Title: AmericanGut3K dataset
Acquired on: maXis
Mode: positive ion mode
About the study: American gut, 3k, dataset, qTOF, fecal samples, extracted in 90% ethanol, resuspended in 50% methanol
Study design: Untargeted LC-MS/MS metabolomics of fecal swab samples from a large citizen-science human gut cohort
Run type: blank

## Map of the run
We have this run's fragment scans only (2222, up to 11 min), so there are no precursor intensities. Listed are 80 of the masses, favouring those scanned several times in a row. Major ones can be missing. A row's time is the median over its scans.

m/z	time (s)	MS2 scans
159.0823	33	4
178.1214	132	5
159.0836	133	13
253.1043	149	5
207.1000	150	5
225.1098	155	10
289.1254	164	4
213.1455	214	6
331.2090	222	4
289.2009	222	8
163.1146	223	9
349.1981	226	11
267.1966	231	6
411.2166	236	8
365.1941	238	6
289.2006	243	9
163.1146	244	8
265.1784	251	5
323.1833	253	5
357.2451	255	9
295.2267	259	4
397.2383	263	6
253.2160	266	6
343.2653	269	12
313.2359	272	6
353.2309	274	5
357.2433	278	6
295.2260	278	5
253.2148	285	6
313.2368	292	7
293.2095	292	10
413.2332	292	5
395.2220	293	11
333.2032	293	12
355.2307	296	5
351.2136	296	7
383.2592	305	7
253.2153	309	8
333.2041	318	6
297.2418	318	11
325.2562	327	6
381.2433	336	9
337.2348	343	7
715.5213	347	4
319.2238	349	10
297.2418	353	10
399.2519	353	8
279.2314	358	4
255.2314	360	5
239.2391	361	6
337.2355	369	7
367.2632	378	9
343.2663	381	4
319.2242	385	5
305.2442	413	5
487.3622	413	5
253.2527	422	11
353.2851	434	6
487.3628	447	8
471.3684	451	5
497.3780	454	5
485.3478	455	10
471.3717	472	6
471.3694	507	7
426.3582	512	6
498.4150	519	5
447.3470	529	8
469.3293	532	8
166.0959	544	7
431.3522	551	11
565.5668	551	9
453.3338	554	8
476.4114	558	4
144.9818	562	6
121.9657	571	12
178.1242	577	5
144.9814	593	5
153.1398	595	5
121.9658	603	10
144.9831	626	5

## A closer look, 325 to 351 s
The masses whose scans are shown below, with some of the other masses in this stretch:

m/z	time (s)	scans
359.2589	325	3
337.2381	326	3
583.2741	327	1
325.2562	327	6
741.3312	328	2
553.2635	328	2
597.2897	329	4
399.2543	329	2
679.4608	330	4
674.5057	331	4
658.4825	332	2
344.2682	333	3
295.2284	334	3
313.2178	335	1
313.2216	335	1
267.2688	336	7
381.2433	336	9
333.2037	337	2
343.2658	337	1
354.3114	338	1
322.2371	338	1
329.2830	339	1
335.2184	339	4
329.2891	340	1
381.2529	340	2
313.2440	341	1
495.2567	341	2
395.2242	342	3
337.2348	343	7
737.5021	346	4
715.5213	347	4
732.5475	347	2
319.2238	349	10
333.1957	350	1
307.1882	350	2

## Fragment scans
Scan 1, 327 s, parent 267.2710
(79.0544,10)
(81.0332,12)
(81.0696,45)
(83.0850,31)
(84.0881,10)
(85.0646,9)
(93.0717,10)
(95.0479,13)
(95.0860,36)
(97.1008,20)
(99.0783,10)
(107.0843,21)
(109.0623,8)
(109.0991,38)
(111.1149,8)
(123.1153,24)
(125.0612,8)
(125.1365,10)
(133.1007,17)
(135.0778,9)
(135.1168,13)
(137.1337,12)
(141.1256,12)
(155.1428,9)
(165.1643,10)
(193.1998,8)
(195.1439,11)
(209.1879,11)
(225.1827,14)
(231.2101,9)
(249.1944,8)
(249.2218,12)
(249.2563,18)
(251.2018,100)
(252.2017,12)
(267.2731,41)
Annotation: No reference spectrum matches. Formula: undetermined.

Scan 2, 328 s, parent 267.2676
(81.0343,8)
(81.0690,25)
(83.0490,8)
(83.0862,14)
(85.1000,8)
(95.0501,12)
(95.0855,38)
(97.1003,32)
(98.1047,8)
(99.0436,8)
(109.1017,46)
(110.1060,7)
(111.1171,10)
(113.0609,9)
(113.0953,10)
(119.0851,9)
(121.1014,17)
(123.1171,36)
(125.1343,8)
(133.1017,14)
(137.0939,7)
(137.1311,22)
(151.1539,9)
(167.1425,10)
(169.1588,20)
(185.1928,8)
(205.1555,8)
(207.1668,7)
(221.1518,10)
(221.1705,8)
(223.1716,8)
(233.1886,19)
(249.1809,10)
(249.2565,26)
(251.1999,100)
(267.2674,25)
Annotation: Composition C18H35O+; not identified further.
Peaks: 267.2674 = precursor; 249.2565 = C18H33+ (H2O lost); 169.1588 = C11H21O+ (C7H14 lost); 167.1425 = C11H19O+ (C7H16 lost); 123.1171 = C9H15+ (C9H20O lost); 121.1014 = C9H13+; 113.0953 = C7H13O+ (C11H22 lost); 111.1171 = C8H15+ (C10H20O lost); 109.1017 = C8H13+ (C10H22O lost); 97.1003 = C7H13+ (C11H22O lost); 95.0855 = C7H11+ (C11H24O lost); 85.1000 = C6H13+ (C12H22O lost); 83.0862 = C6H11+ (C12H24O lost); 83.0490 = C5H7O+ (C13H28 lost); 81.0690 = C6H9+ (C12H26O lost)
Possible structures for C18H34O [M+H]+ (probability): 0.12 octadecenal, CCCCCCCCC=CCCCCCCCC=O; 0.04 octadec-17-en-7-one, C=CCCCCCCCCCC(=O)CCCCCC; 0.84 other

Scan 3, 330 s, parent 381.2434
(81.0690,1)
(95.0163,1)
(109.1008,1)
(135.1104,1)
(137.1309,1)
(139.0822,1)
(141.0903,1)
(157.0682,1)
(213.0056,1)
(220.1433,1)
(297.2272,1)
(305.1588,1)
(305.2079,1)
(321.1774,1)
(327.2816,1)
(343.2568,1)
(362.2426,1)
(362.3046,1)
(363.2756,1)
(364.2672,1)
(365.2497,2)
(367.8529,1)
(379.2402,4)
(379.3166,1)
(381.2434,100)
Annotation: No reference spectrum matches. Formula: undetermined. By mass alone: 109.1008 C8H13+, 81.0690 C6H9+.

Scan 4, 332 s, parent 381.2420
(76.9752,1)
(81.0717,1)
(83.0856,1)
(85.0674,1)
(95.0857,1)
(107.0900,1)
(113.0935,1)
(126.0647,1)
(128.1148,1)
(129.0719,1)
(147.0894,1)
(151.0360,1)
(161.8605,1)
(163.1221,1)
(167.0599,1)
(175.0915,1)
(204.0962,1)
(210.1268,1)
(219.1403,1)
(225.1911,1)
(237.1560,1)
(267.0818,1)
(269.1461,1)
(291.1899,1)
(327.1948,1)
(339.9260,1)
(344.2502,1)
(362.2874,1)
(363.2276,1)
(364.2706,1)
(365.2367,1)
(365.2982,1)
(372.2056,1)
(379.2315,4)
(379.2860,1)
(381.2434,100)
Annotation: Best ion formula, uncertain: C25H33O3+.

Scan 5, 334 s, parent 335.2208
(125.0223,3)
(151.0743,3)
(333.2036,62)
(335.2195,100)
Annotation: Best ion formula, uncertain: C20H31O4+.

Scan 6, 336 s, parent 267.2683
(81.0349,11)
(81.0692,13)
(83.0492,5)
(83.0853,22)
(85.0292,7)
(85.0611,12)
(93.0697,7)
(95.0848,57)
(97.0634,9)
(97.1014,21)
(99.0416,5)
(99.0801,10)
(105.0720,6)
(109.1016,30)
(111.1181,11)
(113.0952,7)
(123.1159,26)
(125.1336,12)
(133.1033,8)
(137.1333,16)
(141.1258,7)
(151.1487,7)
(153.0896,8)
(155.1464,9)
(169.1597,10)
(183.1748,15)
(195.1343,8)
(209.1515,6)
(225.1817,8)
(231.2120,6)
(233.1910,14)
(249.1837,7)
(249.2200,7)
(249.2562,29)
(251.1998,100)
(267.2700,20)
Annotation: Composition C18H35O+; not identified further.
Peaks: 267.2700 = precursor; 249.2562 = C18H33+ (H2O lost); 183.1748 = C12H23O+ (C6H12 lost); 151.1487 = C11H19+ (C7H16O lost); 123.1159 = C9H15+ (C9H20O lost); 113.0952 = C7H13O+ (C11H22 lost); 109.1016 = C8H13+ (C10H22O lost); 99.0801 = C6H11O+ (C12H24 lost); 97.1014 = C7H13+ (C11H22O lost); 95.0848 = C7H11+ (C11H24O lost); 93.0697 = C7H9+; 83.0853 = C6H11+ (C12H24O lost); 83.0492 = C5H7O+ (C13H28 lost); 81.0692 = C6H9+ (C12H26O lost)

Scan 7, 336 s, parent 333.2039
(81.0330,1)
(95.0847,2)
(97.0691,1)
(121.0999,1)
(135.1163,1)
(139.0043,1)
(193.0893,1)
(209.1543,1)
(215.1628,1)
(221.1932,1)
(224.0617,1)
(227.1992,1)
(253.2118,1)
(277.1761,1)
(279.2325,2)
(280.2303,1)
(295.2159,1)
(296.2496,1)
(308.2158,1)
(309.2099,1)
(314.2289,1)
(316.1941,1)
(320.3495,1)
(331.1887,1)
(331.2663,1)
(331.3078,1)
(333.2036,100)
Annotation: Best ion formula, uncertain: C20H29O4+. This scan alone may not settle the call.

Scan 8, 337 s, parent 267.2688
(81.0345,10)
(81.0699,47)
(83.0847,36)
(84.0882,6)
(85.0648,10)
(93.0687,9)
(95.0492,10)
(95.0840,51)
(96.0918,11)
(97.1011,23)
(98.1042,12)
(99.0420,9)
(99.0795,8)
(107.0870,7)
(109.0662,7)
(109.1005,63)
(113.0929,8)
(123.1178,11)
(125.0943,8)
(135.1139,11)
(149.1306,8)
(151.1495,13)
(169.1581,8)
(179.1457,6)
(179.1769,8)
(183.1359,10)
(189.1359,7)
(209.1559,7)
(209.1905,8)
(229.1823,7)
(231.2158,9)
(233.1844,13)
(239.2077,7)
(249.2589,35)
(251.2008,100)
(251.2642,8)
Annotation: Best ion formula, uncertain: C18H35O+. This scan alone may not settle the call.

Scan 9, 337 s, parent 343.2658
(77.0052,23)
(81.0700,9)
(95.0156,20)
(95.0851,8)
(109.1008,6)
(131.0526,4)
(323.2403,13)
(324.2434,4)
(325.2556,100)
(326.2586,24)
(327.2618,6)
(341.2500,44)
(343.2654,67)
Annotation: Best ion formula, uncertain: C20H39O2S+.
Peaks: 343.2654 = precursor; 325.2556 = C20H37OS+ (H2O lost); 131.0526 = C6H11OS+; 109.1008 = C8H13+; 95.0851 = C7H11+; 95.0156 = C2H7O2S+; 81.0700 = C6H9+; 77.0052 = C2H5OS+

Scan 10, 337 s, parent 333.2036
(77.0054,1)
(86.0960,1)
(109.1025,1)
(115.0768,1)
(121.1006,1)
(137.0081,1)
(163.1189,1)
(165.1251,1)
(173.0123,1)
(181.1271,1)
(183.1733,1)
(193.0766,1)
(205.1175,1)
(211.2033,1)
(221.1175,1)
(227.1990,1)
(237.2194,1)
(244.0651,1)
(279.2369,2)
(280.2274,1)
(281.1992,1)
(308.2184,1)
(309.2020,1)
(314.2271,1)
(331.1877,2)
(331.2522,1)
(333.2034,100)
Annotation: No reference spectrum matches. Formula: undetermined. By mass alone: 121.1006 C9H13+, 86.0960 C5H12N+.

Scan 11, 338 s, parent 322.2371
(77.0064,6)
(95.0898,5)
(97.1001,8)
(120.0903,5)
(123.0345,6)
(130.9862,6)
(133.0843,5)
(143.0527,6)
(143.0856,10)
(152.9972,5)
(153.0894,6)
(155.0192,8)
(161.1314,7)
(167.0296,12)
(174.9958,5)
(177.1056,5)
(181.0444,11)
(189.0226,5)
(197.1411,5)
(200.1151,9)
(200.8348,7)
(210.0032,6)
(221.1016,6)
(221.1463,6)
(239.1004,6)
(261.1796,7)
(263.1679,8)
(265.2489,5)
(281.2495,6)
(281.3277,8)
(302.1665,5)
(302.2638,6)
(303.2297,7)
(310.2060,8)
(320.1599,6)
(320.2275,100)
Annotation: Best ion formula, uncertain: C19H32NO3+.

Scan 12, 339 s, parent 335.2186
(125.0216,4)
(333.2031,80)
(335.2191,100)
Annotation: Best ion formula, uncertain: C18H32NaO4+.

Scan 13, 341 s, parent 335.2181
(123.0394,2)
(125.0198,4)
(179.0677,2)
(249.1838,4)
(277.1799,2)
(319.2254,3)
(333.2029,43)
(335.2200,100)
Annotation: Best ion formula, uncertain: C18H32NaO4+.

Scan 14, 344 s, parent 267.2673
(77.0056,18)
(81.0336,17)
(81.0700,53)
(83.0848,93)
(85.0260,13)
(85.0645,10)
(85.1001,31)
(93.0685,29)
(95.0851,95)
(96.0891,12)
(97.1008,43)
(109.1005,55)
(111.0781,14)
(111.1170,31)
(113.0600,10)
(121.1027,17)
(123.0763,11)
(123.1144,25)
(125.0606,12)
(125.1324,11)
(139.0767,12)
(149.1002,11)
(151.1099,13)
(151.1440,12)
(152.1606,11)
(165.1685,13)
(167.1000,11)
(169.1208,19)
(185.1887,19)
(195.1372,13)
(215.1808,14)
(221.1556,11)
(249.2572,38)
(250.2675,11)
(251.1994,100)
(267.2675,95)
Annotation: Composition C18H35O+; not identified further.
Peaks: 267.2675 = precursor; 249.2572 = C18H33+ (H2O lost); 185.1887 = C12H25O+ (C6H10 lost); 125.1324 = C9H17+ (C9H18O lost); 111.1170 = C8H15+ (C10H20O lost); 109.1005 = C8H13+ (C10H22O lost); 97.1008 = C7H13+ (C11H22O lost); 95.0851 = C7H11+ (C11H24O lost); 85.1001 = C6H13+ (C12H22O lost); 85.0645 = C5H9O+ (C13H26 lost); 83.0848 = C6H11+ (C12H24O lost); 81.0700 = C6H9+ (C12H26O lost)

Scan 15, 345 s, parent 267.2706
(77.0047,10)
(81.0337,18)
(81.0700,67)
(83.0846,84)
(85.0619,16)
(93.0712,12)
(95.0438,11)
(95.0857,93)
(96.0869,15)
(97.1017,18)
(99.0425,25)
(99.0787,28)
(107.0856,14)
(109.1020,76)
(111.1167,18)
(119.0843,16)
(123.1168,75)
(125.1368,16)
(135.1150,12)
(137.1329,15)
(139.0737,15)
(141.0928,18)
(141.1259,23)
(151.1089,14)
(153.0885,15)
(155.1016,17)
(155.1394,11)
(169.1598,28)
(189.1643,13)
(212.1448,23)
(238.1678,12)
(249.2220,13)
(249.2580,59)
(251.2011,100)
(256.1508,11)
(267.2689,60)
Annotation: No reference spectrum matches. Formula: undetermined. By mass alone: 137.1329 C10H17+, 97.1017 C7H13+.

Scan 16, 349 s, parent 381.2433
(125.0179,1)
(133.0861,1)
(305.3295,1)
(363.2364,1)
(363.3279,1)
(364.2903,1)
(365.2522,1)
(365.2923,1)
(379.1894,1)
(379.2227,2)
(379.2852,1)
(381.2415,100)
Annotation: Best ion formula, uncertain: C20H38NaO3S+. Another ion of the same compound would help confirm this.

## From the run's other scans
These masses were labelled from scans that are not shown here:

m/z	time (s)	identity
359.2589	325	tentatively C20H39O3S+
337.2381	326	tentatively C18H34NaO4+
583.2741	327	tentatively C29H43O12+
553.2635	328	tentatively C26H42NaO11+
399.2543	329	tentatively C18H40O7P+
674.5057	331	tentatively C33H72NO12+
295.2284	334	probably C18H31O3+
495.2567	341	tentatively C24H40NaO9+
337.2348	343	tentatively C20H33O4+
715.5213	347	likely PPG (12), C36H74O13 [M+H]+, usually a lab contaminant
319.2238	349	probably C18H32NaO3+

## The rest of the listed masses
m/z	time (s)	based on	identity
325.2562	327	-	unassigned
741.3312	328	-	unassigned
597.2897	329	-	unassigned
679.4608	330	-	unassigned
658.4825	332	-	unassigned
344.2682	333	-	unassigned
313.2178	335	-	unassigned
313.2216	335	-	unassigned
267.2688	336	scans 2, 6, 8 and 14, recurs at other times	C18H35O+ (perhaps background, or a peak's tail)
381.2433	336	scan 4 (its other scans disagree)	tentatively C25H33O3+
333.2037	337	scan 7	tentatively C20H29O4+
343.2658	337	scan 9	tentatively C20H39O2S+
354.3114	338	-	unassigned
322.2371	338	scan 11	tentatively C19H32NO3+
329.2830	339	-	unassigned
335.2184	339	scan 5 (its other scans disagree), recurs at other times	tentatively C20H31O4+ (perhaps background, or a peak's tail)
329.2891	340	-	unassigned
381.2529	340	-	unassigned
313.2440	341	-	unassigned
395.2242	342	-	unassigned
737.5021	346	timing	probably [M+Na]+ of the molecule that gives 715.5213 (likely PPG (12)), usually a lab contaminant
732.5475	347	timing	probably [M+NH4]+ of the molecule that gives 715.5213 (likely PPG (12)), usually a lab contaminant
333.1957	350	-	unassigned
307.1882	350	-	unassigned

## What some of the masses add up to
- At 347 s, 3 masses probably come from one molecule, likely PPG (12) (C36H74O13), usually a lab contaminant: 715.5213 [M+H]+, 737.5021 [M+Na]+ and 732.5475 [M+NH4]+.